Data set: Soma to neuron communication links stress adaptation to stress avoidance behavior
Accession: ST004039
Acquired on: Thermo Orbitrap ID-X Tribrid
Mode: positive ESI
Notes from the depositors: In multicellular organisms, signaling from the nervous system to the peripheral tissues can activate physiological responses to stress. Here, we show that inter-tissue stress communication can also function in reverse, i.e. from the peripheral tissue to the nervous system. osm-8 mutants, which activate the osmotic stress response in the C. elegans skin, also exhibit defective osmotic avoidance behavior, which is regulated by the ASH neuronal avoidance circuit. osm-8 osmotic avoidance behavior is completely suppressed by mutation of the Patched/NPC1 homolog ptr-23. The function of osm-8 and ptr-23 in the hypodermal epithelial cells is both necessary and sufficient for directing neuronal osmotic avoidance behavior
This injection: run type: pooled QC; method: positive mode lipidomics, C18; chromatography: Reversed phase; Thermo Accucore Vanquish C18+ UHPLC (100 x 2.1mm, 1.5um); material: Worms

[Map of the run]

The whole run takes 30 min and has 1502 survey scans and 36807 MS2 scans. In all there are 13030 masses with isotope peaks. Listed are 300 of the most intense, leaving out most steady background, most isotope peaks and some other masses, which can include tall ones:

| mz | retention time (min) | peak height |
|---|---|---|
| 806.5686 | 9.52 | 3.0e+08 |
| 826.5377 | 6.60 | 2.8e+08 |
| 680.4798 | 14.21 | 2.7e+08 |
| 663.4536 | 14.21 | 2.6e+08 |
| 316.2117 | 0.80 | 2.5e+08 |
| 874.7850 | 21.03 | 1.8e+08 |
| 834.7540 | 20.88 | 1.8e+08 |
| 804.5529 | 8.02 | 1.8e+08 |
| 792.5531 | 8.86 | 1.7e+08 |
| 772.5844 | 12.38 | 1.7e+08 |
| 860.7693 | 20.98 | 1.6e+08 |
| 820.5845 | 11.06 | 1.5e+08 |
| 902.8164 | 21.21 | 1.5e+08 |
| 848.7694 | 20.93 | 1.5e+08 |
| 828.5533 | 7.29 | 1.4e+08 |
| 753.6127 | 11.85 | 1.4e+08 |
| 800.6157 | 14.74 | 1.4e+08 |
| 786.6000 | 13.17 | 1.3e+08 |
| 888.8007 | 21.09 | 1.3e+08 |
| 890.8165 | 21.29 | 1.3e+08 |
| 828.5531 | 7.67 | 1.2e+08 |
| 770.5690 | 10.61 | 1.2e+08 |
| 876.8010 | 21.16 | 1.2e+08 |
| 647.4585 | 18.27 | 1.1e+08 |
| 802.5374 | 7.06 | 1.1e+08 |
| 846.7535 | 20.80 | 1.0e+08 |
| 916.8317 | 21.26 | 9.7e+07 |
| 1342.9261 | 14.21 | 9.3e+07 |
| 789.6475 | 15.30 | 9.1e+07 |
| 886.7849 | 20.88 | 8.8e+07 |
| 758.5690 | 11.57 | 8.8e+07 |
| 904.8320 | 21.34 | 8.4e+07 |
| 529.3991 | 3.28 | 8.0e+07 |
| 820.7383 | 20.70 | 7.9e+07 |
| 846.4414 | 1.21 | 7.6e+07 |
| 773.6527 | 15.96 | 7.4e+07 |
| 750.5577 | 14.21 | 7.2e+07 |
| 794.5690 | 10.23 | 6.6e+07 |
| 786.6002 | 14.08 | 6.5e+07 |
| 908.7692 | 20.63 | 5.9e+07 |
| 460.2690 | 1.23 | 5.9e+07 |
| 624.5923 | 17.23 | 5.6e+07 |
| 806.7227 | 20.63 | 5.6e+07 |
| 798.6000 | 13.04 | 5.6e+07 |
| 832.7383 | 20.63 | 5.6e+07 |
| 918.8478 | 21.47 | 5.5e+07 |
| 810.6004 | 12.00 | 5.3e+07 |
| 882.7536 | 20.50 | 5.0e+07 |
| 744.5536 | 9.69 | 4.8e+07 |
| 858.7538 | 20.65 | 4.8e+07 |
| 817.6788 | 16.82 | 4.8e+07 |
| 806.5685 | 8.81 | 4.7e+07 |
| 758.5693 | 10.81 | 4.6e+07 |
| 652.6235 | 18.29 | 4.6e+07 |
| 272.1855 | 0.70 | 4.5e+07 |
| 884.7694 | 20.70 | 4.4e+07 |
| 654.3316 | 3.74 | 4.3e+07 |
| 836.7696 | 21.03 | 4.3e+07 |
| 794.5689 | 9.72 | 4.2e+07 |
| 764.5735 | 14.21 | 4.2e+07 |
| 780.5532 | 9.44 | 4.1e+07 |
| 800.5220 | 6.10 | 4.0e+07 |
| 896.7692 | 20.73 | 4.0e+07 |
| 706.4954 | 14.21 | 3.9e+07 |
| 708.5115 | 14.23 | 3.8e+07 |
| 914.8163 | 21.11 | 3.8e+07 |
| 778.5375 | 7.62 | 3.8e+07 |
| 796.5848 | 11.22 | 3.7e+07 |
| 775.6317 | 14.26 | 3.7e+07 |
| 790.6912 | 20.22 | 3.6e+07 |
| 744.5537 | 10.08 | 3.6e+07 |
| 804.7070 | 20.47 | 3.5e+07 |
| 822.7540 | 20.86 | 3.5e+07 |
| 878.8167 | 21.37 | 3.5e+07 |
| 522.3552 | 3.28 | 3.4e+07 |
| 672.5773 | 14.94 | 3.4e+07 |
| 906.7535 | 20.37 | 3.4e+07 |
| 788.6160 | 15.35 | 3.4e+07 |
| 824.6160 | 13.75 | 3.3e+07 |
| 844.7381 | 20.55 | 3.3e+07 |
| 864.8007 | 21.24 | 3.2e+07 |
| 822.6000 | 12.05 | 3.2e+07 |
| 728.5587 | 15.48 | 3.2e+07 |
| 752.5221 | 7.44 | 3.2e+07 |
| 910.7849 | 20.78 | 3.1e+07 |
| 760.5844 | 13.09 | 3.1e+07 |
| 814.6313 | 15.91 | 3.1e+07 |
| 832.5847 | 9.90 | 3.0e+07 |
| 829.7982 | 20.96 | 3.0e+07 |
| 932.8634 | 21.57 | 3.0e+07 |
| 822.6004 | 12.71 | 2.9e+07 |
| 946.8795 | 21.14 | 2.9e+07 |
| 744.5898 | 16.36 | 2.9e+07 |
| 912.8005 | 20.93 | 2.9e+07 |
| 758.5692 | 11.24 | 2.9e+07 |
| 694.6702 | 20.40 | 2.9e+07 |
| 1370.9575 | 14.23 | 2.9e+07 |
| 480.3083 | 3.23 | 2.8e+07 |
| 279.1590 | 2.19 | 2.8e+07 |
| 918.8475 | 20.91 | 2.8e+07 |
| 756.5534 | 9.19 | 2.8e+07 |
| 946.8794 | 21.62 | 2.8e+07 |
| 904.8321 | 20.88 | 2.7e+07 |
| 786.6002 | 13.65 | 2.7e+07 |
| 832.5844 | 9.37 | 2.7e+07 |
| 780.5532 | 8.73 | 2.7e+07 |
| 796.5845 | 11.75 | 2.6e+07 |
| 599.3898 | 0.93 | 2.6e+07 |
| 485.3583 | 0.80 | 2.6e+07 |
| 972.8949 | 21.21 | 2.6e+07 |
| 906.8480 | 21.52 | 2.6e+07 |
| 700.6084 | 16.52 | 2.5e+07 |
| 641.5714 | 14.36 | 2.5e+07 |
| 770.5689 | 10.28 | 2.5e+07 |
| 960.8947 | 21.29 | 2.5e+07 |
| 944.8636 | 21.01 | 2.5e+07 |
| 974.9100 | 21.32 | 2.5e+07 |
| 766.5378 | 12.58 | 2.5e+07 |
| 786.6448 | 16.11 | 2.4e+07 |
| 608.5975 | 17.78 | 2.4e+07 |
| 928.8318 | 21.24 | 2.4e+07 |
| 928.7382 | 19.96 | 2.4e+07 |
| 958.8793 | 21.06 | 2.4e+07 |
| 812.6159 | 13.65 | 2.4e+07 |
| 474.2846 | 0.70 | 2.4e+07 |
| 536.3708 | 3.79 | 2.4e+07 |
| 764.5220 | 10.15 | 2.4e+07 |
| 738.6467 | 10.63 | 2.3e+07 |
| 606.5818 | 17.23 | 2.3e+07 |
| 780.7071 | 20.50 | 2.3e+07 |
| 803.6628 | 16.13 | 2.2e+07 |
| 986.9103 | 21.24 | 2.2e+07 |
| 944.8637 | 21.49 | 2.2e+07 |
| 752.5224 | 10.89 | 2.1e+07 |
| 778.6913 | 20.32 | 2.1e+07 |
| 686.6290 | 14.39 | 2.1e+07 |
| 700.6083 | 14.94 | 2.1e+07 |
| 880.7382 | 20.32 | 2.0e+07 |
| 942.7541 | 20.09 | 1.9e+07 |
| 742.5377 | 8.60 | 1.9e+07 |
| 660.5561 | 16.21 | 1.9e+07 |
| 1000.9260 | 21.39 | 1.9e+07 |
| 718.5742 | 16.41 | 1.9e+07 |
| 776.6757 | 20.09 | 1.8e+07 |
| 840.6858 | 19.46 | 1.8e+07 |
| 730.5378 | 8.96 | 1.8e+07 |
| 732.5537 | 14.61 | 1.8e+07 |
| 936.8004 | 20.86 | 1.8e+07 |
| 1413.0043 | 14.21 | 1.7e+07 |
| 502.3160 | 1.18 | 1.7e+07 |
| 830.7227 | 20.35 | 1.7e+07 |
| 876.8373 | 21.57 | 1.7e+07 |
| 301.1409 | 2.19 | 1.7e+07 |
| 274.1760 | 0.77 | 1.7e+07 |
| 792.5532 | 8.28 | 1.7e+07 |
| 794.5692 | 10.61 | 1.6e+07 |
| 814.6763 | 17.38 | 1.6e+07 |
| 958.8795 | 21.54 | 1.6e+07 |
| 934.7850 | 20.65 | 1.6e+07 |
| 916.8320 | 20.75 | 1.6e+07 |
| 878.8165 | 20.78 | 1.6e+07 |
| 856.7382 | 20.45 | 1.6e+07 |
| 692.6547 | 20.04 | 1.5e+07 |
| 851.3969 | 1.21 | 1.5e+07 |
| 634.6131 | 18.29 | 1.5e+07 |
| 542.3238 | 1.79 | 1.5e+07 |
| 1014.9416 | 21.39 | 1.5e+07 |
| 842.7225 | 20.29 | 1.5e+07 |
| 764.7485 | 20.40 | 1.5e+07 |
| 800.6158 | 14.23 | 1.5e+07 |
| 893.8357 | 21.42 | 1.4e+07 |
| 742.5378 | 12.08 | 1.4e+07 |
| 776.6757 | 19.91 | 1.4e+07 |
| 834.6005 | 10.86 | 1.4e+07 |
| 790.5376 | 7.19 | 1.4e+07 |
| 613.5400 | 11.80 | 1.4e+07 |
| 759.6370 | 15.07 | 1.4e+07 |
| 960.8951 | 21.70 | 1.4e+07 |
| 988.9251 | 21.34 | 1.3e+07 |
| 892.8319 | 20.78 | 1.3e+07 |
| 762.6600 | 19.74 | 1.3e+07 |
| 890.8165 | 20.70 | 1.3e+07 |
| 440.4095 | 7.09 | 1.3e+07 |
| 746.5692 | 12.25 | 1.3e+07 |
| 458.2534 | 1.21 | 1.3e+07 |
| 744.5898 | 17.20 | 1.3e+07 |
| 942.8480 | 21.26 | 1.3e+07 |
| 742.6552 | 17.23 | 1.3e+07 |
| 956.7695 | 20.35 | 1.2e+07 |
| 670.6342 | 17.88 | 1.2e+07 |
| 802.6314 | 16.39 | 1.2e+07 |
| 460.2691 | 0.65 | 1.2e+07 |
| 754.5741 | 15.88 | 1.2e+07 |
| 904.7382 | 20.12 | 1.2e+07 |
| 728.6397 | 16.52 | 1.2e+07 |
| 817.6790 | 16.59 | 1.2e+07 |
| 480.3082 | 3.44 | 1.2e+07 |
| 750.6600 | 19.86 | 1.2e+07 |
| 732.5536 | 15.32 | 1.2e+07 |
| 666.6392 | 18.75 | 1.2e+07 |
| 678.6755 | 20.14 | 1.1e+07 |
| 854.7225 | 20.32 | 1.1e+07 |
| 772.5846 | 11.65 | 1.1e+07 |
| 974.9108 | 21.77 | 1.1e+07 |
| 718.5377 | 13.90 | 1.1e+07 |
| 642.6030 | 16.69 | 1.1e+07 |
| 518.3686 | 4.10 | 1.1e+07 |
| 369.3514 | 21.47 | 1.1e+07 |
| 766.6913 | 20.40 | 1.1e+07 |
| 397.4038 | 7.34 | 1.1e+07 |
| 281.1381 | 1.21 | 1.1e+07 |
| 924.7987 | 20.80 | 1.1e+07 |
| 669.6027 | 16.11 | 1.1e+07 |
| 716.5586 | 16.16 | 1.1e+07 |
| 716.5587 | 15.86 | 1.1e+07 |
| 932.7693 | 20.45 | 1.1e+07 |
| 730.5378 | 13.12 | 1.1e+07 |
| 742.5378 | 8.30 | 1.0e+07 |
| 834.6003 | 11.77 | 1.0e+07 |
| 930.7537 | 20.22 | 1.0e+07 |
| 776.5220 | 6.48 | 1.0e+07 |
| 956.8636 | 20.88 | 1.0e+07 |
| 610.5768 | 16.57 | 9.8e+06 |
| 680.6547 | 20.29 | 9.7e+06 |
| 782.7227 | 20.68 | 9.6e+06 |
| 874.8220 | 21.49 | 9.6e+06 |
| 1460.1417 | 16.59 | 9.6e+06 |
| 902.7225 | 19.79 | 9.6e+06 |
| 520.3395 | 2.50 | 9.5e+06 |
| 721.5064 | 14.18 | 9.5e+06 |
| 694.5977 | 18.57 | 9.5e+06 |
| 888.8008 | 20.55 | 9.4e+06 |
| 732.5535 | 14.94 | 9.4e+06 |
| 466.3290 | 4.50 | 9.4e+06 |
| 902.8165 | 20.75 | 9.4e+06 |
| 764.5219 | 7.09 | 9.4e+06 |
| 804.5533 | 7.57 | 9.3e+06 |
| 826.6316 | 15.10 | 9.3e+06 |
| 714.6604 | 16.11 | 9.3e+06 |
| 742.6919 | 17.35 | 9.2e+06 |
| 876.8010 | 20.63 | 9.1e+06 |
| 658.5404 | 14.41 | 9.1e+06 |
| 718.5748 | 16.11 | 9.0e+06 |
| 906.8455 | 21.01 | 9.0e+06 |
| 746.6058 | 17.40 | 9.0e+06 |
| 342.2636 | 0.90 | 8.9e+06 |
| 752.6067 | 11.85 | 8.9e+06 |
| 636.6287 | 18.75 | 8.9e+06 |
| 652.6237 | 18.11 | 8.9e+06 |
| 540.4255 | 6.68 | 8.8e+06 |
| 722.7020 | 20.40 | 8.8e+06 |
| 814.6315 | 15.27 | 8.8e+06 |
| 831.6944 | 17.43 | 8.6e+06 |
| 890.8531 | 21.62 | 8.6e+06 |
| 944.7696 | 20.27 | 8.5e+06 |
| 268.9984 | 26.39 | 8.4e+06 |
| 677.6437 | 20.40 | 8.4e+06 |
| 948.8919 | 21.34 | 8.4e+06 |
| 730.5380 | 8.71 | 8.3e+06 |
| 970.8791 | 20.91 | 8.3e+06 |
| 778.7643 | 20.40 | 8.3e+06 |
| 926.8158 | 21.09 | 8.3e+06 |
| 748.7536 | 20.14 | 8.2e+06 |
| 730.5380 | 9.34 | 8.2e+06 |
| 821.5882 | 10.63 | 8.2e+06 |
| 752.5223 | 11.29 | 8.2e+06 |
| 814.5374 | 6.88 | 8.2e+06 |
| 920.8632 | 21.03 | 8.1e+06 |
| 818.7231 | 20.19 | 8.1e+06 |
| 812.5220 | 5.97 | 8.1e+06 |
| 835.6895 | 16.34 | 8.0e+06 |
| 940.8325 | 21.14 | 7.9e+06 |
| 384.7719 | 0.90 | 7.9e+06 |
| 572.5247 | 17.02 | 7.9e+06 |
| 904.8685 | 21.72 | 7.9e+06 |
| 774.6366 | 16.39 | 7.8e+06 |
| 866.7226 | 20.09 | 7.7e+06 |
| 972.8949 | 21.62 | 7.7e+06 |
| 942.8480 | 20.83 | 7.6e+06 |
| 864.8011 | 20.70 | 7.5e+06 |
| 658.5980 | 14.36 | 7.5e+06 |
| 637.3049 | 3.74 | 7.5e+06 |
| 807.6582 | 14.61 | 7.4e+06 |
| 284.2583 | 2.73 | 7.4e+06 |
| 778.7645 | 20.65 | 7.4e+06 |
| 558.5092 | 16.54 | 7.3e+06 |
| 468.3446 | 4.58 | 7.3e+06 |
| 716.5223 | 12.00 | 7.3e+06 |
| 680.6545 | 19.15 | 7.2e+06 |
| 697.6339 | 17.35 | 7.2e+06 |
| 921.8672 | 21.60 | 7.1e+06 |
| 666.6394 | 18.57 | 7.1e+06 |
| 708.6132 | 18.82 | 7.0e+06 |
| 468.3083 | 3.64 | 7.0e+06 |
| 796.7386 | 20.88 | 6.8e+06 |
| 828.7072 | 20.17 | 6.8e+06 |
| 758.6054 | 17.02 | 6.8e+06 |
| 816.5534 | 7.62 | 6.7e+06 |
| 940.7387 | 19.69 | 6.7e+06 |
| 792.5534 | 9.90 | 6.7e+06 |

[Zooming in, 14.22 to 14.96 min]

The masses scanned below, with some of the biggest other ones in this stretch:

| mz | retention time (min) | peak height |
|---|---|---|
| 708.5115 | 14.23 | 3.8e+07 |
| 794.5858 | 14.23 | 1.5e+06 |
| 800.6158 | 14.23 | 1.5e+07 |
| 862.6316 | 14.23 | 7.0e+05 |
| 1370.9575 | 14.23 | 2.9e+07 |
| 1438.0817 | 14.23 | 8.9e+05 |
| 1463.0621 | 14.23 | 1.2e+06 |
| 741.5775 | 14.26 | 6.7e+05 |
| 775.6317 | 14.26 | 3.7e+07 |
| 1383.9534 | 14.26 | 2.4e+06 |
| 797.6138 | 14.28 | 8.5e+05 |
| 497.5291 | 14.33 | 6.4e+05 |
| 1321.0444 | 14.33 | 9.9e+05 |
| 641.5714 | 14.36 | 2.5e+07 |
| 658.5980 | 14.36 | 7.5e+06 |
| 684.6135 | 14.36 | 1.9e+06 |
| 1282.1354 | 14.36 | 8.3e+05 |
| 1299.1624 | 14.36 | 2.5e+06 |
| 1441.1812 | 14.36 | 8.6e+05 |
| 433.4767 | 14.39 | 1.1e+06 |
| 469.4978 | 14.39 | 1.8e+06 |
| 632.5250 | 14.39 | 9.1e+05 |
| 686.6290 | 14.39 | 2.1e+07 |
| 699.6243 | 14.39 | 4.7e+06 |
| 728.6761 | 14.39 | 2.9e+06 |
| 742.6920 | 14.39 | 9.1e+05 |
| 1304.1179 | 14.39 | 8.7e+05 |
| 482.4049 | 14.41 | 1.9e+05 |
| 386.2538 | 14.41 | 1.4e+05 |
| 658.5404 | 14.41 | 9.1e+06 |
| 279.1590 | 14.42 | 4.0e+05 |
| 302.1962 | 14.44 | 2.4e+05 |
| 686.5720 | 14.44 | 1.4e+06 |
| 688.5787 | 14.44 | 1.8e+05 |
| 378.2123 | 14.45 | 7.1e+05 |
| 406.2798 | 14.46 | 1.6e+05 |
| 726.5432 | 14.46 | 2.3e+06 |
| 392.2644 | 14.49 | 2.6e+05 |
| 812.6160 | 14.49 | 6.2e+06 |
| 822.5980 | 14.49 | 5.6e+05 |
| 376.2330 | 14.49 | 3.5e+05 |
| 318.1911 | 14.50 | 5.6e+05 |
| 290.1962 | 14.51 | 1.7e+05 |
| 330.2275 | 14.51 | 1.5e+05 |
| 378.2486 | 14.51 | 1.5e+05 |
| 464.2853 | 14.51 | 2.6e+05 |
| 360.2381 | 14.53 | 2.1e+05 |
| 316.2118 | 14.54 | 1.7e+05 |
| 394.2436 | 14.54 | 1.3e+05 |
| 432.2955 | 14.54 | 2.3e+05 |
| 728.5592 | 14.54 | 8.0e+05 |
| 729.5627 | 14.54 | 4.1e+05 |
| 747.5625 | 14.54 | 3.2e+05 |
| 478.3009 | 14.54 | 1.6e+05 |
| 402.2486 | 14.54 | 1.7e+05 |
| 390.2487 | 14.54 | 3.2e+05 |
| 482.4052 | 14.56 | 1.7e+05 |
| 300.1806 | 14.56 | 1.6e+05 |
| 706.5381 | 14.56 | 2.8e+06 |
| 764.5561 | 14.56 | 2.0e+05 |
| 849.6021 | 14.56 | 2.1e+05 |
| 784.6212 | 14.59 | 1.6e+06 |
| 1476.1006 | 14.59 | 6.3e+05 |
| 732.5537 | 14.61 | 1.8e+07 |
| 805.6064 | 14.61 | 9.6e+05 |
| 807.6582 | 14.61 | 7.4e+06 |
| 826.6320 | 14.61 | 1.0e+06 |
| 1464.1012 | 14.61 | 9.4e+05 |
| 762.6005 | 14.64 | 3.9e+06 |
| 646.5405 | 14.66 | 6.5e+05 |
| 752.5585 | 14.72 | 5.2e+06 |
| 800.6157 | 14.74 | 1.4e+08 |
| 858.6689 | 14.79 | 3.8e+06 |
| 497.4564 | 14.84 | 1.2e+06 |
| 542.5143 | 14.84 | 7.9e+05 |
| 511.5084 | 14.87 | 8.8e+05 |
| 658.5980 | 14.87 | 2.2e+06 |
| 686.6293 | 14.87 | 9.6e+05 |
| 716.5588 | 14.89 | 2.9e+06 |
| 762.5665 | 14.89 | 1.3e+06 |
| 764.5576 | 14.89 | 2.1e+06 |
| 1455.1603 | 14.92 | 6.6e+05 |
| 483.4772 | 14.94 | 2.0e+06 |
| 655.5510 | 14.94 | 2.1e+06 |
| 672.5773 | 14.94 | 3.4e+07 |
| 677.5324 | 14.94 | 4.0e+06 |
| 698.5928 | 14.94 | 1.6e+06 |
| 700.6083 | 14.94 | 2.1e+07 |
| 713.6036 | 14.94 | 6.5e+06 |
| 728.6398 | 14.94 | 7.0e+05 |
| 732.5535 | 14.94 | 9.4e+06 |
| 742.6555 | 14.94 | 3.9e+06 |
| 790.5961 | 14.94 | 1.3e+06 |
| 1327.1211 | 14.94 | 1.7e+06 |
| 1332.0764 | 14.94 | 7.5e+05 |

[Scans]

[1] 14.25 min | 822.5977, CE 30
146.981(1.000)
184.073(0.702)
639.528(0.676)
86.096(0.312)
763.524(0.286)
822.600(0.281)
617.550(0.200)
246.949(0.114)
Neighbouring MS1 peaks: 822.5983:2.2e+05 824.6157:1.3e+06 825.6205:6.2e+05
Tentative composition C45H86NNaO8P+.
Peak assignments: 86.096: C5H12N+ | 146.981: C2H5NaO4P+ | 246.949: C4H3NNaO8P+• | 617.550: C40H73O4+ | 763.524: C42H77NaO8P+ (C3H9N lost) | 822.600: precursor

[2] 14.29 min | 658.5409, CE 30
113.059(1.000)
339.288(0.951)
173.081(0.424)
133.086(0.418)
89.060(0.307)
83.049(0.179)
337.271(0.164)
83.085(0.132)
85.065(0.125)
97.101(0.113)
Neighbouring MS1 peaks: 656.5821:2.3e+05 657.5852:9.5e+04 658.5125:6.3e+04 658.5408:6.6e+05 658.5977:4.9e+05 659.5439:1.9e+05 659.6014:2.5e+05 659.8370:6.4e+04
C41H72NO5+; most likely C41H68O5 as [M+NH4]+. No structure assigned. Likely class: Glycerolipids.
Peak assignments: 83.049: C5H7O+ | 83.085: C6H11+ | 85.065: C5H9O+ | 97.101: C7H13+ | 113.059: C6H9O2+ | 173.081: C8H13O4+ | 339.288: C21H39O3+

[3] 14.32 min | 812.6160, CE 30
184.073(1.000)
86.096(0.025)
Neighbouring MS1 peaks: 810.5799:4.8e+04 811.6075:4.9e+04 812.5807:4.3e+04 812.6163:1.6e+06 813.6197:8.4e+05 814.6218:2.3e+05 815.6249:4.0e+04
[M+H]+ of PC 38:3, C46H86NO8P.
Peak assignments: 184.073: C5H15NO4P+

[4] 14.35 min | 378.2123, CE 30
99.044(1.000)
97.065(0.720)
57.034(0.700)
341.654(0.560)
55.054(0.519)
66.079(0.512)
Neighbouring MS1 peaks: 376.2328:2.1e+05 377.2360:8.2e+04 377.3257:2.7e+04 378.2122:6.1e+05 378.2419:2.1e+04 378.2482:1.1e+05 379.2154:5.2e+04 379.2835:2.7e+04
C17H32NO8+; most likely C17H28O8 as [M+NH4]+. No structure assigned. A better scan would help confirm this.
Peak assignments: 55.054: C4H7+ | 57.034: C3H5O+ | 97.065: C6H9O+ | 99.044: C5H7O2+
Ranked candidates for C17H28O8 [M+NH4]+: C(OCC(COCC1CO1)(COCC1CO1)COCC1CO1)C1CO1 (34%) | CCC(=O)OCC(COC(=O)CC)(COC(=O)CC)COC(=O)CC (5%) | other (61%)

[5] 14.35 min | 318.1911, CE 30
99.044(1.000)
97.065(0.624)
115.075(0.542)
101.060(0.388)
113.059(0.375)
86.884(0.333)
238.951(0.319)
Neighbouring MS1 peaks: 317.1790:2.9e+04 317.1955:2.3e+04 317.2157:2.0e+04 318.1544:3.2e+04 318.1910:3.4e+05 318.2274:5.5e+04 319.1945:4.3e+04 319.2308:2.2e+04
Tentative composition C15H28NO6+.
Peak assignments: 97.065: C6H9O+ | 99.044: C5H7O2+ | 101.060: C5H9O2+ | 113.059: C6H9O2+ | 115.075: C6H11O2+

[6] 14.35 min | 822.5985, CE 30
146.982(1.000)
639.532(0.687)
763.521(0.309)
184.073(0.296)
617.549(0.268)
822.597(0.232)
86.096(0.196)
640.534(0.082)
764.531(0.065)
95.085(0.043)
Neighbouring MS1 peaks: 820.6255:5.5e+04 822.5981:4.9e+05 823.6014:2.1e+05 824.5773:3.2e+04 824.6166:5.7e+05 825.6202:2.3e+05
Tentative composition C45H86NNaO8P+.
Peak assignments: 86.096: C5H12N+ | 95.085: C7H11+ | 146.982: C2H5NaO4P+ | 617.549: C40H73O4+ | 822.597: precursor

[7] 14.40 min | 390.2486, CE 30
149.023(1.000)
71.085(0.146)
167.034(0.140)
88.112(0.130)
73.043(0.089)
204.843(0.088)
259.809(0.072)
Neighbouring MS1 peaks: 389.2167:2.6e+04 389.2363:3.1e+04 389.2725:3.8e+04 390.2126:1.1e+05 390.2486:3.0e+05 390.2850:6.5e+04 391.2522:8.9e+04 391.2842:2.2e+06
By mass alone: 88.112 C5H14N+, 71.085 C5H11+. Formula: undetermined. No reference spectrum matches.

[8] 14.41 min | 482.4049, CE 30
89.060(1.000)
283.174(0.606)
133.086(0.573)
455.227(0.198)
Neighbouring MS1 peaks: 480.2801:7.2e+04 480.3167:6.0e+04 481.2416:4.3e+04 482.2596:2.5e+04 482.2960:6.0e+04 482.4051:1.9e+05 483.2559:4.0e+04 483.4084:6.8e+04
C25H56NO7+; most likely C25H52O7 as [M+NH4]+. No structure assigned. Likely class: Organooxygen compounds. A better scan would help confirm this.
Peak assignments: 283.174: C12H27O7+ (C13H29N lost)

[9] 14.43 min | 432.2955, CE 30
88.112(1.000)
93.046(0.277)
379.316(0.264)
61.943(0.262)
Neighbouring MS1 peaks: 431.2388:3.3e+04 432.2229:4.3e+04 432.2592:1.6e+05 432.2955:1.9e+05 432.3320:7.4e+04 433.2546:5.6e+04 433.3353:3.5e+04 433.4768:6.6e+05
Tentative composition C22H42NO7+. A better scan would help confirm this. The spectrum may be mixed.
Peak assignments: 88.112: C5H14N+

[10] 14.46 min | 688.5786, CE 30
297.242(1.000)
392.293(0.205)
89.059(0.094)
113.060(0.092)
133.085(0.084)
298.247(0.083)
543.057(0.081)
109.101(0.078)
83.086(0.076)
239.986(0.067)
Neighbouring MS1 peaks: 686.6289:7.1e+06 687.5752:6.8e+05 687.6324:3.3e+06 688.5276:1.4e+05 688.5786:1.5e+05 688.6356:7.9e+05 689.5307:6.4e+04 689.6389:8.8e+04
By mass alone: 133.085 C6H13O3+, 113.060 C6H9O2+, 109.101 C8H13+, 89.059 C4H9O2+, 83.086 C6H11+. Ranked ion formulas (unconfirmed): C43H79NO3P+, score 0.22. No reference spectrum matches. The spectrum may be mixed.

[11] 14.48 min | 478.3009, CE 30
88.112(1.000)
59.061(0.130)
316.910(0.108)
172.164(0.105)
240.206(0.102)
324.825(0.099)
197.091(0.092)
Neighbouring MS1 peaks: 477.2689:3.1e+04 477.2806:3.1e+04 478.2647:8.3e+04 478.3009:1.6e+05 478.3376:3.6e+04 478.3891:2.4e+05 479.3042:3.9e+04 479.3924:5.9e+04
By mass alone: 88.112 C5H14N+, 59.061 C2H7N2+. Formula: undetermined. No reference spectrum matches. The spectrum may be mixed.

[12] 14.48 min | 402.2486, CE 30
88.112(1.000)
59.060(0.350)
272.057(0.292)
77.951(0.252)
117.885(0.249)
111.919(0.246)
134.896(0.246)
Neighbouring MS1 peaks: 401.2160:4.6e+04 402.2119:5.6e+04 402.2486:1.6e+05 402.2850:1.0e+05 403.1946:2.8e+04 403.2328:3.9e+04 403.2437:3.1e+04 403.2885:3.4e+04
By mass alone: 88.112 C5H14N+, 59.060 C2H7N2+. Formula: undetermined. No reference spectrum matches. The spectrum may be mixed.

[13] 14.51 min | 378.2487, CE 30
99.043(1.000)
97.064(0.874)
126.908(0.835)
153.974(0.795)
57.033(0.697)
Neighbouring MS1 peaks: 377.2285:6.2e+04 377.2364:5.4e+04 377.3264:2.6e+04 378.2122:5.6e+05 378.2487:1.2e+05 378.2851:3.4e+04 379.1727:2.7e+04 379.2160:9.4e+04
Tentative composition C18H36NO7+. A better scan would help confirm this. The spectrum may be mixed.
Peak assignments: 57.033: C3H5O+ | 97.064: C6H9O+ | 99.043: C5H7O2+

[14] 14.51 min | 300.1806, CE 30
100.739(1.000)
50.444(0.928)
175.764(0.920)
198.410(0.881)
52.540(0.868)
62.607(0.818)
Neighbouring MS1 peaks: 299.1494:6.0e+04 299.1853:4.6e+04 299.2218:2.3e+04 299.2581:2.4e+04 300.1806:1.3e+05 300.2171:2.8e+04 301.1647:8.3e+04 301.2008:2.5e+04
Tentative composition C15H26NO5+. A better scan would help confirm this. Some main peaks are unassigned, so the spectrum may be mixed.

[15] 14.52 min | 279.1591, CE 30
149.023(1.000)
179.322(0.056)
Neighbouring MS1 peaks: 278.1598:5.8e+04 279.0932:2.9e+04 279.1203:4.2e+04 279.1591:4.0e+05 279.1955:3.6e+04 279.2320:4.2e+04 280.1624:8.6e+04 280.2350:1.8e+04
The ion is C16H23O4+. Likely class: Benzene and substituted derivatives. A better scan would help confirm this.
Peak assignments: 149.023: C8H5O3+ (C8H18O lost)
Ranked candidates for C16H22O4 [M+H]+: Dibutyl phthalate, CCCCOC(=O)c1ccccc1C(=O)OCCCC (23%) | Diisobutyl phthalate, CC(C)COC(=O)c1ccccc1C(=O)OCC(C)C (5%) | Octyl hydrogen phthalate, CCCCCCCCOC(=O)c1ccccc1C(=O)O (4%) | other (68%)

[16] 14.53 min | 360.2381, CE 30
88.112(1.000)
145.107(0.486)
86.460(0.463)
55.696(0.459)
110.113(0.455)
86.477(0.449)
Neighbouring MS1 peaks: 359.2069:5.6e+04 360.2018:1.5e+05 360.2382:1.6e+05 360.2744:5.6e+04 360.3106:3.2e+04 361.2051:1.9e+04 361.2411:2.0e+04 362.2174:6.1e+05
Tentative composition C18H34NO6+. Another ion of the same compound would help confirm this. Some main peaks are unassigned, so the spectrum may be mixed. The spectrum may be mixed.

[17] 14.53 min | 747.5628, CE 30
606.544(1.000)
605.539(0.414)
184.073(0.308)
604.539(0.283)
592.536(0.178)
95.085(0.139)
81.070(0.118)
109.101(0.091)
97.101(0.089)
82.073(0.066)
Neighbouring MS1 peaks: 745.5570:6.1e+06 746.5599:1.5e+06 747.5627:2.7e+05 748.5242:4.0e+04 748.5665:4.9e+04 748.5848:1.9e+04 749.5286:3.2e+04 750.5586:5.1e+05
Precursor loses C2H8NO4P to 606.544. By mass alone: 109.101 C8H13+, 97.101 C7H13+, 95.085 C7H11+, 81.070 C6H9+. Formula: undetermined. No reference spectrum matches.

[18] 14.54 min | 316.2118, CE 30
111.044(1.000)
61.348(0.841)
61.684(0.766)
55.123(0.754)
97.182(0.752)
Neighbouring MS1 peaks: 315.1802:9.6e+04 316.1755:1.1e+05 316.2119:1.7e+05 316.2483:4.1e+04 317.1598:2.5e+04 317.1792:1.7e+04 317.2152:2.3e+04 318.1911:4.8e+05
Tentative composition C16H30NO5+. A better scan would help confirm this. Some main peaks are unassigned, so the spectrum may be mixed.

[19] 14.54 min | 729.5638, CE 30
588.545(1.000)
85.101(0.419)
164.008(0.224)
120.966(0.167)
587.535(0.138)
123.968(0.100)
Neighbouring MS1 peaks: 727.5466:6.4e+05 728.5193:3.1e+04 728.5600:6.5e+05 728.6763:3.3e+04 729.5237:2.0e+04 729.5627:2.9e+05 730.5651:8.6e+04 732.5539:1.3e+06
Tentatively the lipid PE O-36:3 (C41H78NO7P, [M+H]+). What was isolated is the M+1 isotope of that ion.

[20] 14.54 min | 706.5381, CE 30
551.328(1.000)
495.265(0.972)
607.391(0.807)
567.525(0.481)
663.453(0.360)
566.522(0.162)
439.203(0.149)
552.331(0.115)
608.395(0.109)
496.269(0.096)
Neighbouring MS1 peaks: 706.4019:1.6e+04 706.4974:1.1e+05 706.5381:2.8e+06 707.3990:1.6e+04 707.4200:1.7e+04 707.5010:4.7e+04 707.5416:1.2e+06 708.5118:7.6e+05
Tentative composition C38H77NO8P+. Some main peaks are unassigned, so the spectrum may be mixed.

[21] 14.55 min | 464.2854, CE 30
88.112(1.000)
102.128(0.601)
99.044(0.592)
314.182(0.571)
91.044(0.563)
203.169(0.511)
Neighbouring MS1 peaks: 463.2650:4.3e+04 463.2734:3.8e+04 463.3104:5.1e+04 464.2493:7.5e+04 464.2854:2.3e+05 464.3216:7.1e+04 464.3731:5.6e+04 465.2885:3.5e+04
Tentative composition C22H42NO9+. Another ion of the same compound would help confirm this. The spectrum may be mixed.
Peak assignments: 88.112: C5H14N+ | 99.044: C5H7O2+ | 102.128: C6H16N+

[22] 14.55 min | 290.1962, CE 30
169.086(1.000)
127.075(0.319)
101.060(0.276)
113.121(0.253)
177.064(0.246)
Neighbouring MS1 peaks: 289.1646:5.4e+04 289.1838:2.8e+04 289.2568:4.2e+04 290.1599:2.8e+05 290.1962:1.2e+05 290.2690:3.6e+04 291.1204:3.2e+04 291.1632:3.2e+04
Tentative composition C14H28NO5+. A better scan would help confirm this. The spectrum may be mixed.

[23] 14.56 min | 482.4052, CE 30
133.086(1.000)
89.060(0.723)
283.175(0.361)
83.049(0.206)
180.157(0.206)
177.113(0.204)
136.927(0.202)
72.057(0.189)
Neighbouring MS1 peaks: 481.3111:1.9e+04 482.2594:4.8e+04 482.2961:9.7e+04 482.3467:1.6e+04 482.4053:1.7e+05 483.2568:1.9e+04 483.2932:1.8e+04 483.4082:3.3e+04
[M+NH4]+ of C25H52O7; a weak lead is CCCCCCCCCCCCCOCCOCCOCCOCCOCCOCCO or something close to it. Likely class: Organooxygen compounds. The spectrum may be mixed.
Peak assignments: 83.049: C5H7O+ | 283.175: C12H27O7+ (C13H29N lost)
Ranked candidates for C25H52O7 [M+NH4]+: CCCCCCCCCCCCCOCCOCCOCCOCCOCCOCCO (44%) | other (56%)

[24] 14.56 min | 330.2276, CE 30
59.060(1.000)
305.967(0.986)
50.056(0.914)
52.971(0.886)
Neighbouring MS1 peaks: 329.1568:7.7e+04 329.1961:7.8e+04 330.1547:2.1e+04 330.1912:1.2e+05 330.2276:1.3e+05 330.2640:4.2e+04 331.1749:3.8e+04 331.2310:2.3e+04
Tentative composition C17H32NO5+. A better scan would help confirm this. Some main peaks are unassigned, so the spectrum may be mixed. The spectrum may be mixed.

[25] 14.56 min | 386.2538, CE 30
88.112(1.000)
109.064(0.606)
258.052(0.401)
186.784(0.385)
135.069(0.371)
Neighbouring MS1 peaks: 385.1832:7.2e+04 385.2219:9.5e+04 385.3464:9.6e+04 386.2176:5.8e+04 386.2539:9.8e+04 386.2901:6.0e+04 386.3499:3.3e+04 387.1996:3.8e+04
Tentative composition C20H36NO6+. A better scan would help confirm this. The spectrum may be mixed.
Peak assignments: 88.112: C5H14N+ | 109.064: C7H9O+

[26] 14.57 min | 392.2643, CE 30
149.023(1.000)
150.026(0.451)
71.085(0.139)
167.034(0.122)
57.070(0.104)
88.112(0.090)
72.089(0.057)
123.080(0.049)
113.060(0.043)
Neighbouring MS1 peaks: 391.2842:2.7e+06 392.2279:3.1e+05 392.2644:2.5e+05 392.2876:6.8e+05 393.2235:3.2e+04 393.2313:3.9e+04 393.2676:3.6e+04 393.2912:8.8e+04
Tentative composition C19H38NO7+. Another ion of the same compound would help confirm this. The spectrum may be mixed.
Peak assignments: 57.070: C4H9+ | 71.085: C5H11+ | 88.112: C5H14N+ | 113.060: C6H9O2+ | 123.080: C8H11O+ | 149.023: C8H5O3+ | 167.034: C8H7O4+

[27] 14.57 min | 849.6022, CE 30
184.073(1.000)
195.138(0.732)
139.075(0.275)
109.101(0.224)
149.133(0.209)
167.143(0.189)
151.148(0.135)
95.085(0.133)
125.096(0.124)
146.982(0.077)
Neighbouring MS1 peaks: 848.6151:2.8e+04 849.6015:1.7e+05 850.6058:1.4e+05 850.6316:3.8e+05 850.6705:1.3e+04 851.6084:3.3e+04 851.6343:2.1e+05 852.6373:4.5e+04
By mass alone: 151.148 C11H19+, 125.096 C8H13O+, 109.101 C8H13+, 95.085 C7H11+. Formula: undetermined. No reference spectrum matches.

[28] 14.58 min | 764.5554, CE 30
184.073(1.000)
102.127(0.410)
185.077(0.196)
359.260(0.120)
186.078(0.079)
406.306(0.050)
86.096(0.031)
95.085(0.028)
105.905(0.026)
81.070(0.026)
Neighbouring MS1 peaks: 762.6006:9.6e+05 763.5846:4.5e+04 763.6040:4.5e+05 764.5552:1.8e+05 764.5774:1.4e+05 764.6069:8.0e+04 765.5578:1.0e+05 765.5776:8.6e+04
Tentative composition C42H80NNaO7P+. Another ion of the same compound would help confirm this. The spectrum may be mixed.
Peak assignments: 102.127: C6H16N+ | 359.260: C26H33N+•

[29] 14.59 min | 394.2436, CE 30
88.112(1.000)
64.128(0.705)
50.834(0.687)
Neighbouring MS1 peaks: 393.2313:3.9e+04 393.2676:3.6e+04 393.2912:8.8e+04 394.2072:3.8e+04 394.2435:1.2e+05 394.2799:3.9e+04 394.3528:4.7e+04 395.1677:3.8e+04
Tentative composition C18H36NO8+. Another ion of the same compound would help confirm this. Some main peaks are unassigned, so the spectrum may be mixed.

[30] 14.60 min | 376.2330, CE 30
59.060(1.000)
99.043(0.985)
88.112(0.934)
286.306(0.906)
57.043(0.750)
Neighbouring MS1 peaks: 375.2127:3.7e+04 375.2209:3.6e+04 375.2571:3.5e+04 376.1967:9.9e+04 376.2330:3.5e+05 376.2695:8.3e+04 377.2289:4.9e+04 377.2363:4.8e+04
Tentative composition C18H34NO7+. A better scan would help confirm this. Some main peaks are unassigned, so the spectrum may be mixed.

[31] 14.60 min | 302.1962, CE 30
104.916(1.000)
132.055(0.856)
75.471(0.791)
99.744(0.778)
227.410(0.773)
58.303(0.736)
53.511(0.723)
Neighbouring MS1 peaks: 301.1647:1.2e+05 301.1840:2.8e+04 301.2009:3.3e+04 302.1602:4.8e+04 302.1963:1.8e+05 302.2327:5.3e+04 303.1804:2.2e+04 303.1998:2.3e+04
Tentative composition C15H28NO5+. A better scan would help confirm this. Some main peaks are unassigned, so the spectrum may be mixed.

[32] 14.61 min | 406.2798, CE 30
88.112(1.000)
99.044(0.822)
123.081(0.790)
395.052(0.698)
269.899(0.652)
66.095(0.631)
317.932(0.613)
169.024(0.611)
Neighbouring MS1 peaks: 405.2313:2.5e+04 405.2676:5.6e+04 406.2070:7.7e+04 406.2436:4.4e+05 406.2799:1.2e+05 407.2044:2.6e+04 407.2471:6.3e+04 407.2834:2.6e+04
Tentative composition C20H40NO7+. Some main peaks are unassigned, so the spectrum may be mixed. The spectrum may be mixed.

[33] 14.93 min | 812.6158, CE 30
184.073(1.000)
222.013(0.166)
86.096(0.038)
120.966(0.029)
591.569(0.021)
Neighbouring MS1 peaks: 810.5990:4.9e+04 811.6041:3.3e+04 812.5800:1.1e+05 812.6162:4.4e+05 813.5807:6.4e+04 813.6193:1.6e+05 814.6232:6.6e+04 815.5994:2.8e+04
Fragments are those of a phosphatidylcholine. Mass fits PC 38:3, C46H86NO8P, as [M+H]+.
Peak assignments: 184.073: C5H15NO4P+

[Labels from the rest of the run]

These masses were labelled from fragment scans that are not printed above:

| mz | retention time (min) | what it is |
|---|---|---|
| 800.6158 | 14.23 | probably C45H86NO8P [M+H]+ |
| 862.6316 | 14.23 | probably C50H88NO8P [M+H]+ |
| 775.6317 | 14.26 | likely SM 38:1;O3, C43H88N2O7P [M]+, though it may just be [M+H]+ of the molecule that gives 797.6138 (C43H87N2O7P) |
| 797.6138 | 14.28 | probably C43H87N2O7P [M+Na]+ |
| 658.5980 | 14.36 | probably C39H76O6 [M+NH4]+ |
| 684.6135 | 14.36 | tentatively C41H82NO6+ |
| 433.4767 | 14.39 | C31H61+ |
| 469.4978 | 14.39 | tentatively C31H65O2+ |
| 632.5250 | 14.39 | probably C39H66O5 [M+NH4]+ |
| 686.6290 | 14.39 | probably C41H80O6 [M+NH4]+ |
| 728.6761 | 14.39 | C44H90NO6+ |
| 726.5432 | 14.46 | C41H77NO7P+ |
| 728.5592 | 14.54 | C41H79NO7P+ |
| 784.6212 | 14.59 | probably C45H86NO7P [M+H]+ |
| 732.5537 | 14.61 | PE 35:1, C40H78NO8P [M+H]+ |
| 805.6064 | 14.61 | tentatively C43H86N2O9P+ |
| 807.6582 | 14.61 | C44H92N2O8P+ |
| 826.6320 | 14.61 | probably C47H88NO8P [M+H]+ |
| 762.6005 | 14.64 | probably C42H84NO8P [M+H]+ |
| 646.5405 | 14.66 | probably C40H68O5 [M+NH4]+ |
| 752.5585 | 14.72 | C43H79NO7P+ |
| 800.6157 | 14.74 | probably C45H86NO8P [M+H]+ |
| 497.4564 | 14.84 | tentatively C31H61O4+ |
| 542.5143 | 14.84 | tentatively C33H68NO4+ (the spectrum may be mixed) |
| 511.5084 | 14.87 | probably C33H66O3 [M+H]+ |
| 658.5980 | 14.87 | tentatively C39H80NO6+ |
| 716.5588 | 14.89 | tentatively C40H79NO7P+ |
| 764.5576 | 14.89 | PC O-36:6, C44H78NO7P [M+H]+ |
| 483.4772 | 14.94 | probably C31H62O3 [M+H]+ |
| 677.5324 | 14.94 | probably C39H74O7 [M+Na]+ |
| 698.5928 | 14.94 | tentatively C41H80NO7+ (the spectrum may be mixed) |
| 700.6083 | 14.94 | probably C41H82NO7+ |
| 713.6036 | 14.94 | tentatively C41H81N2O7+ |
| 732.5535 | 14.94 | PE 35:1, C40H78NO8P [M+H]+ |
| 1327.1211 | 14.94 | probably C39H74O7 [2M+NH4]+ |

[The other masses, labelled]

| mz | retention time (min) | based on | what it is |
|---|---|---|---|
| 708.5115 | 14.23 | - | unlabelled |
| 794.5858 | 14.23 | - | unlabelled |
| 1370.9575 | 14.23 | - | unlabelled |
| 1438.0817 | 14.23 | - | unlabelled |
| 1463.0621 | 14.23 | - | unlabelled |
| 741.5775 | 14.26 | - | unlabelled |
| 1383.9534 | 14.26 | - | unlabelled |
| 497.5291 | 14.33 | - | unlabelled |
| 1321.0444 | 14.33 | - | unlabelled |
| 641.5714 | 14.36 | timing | probably [M+H]+ of the molecule that gives 658.5980 (C39H76O6) |
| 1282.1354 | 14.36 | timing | probably [2M+H]+ of the molecule that gives 658.5980 (C39H76O6) |
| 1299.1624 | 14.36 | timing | probably [2M+NH4]+ of the molecule that gives 658.5980 (C39H76O6) |
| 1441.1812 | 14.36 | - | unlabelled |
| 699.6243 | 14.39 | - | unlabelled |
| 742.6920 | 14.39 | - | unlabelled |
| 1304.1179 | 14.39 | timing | probably [2M+Na]+ of the molecule that gives 658.5980 (C39H76O6) |
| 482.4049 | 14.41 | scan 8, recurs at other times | probably C25H52O7 [M+NH4]+ (perhaps background, or a peak's tail) |
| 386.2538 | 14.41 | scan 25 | tentatively C20H36NO6+ (the spectrum may be mixed) |
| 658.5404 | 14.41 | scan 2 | probably C41H68O5 [M+NH4]+ |
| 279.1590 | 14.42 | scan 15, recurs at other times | probably C16H23O4+ (perhaps background, or a peak's tail) |
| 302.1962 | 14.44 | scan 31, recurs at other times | tentatively C15H28NO5+ (the spectrum may be mixed) (perhaps background, or a peak's tail) |
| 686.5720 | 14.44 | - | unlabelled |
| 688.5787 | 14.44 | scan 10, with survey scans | probably an isotope peak of 686.5720 |
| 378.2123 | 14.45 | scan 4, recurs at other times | probably C17H28O8 [M+NH4]+ (perhaps background, or a peak's tail) |
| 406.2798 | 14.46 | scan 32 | tentatively C20H40NO7+ (the spectrum may be mixed) |
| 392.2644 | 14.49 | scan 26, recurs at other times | tentatively C19H38NO7+ (the spectrum may be mixed) (perhaps background, or a peak's tail) |
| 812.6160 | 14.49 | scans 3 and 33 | PC 38:3, C46H86NO8P [M+H]+ |
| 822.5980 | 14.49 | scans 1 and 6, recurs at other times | tentatively C45H86NNaO8P+ (perhaps background, or a peak's tail) |
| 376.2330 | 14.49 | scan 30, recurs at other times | tentatively C18H34NO7+ (the spectrum may be mixed) (perhaps background, or a peak's tail) |
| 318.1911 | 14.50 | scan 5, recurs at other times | tentatively C15H28NO6+ (perhaps background, or a peak's tail) |
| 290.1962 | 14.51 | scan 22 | tentatively C14H28NO5+ (the spectrum may be mixed) |
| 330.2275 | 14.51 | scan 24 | tentatively C17H32NO5+ (the spectrum may be mixed) |
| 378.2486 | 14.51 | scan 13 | tentatively C18H36NO7+ (the spectrum may be mixed) |
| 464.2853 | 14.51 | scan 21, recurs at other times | tentatively C22H42NO9+ (the spectrum may be mixed) (perhaps background, or a peak's tail) |
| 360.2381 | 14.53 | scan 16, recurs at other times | tentatively C18H34NO6+ (the spectrum may be mixed) (perhaps background, or a peak's tail) |
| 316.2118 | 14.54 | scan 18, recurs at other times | tentatively C16H30NO5+ (the spectrum may be mixed) (perhaps background, or a peak's tail) |
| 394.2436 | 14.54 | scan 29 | tentatively C18H36NO8+ (the spectrum may be mixed) |
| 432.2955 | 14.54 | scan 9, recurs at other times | tentatively C22H42NO7+ (the spectrum may be mixed) (perhaps background, or a peak's tail) |
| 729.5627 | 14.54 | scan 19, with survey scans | probably an isotope peak of 728.5592 |
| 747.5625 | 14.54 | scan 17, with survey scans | probably an isotope peak of 744.5536 |
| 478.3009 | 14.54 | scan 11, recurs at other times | unlabelled (perhaps background, or a peak's tail) |
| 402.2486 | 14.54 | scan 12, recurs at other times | unlabelled (perhaps background, or a peak's tail) |
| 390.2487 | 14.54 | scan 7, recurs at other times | unlabelled (perhaps background, or a peak's tail) |
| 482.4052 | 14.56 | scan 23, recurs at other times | tentatively CCCCCCCCCCCCCOCCOCCOCCOCCOCCOCCO or an isomer, C25H52O7 [M+NH4]+ (the spectrum may be mixed), usually a lab contaminant (perhaps background, or a peak's tail) |
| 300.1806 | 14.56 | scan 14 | tentatively C15H26NO5+ (the spectrum may be mixed) |
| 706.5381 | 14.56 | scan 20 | tentatively C38H77NO8P+ (the spectrum may be mixed) |
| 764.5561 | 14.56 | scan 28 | tentatively C42H80NNaO7P+ (the spectrum may be mixed) |
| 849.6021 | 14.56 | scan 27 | unlabelled |
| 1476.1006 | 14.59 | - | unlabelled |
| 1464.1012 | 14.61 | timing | probably [2M+H]+ of the molecule that gives 732.5537 (PE 35:1) |
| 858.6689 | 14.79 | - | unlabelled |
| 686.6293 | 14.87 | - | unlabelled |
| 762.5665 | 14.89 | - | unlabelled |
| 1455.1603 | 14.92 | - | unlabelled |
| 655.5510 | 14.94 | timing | probably [M+H]+ of the molecule that gives 677.5324 (C39H74O7) |
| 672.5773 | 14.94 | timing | probably [M+NH4]+ of the molecule that gives 677.5324 (C39H74O7) |
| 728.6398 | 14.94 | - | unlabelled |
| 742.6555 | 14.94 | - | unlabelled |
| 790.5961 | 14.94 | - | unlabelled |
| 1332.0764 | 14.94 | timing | probably [2M+Na]+ of the molecule that gives 677.5324 (C39H74O7) |

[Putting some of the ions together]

- At 14.36 min, 5 masses probably come from one molecule, C39H76O6: 658.5980 [M+NH4]+, 641.5714 [M+H]+, 1282.1354 [2M+H]+, 1304.1179 [2M+Na]+ and 1299.1624 [2M+NH4]+.
- At 14.61 min, 2 masses probably come from one molecule, PE 35:1 (C40H78NO8P): 732.5537 [M+H]+ and 1464.1012 [2M+H]+.
- At 14.94 min, 4 masses probably come from one molecule, C39H74O7: 677.5324 [M+Na]+, 655.5510 [M+H]+, 672.5773 [M+NH4]+ and 1332.0764 [2M+Na]+.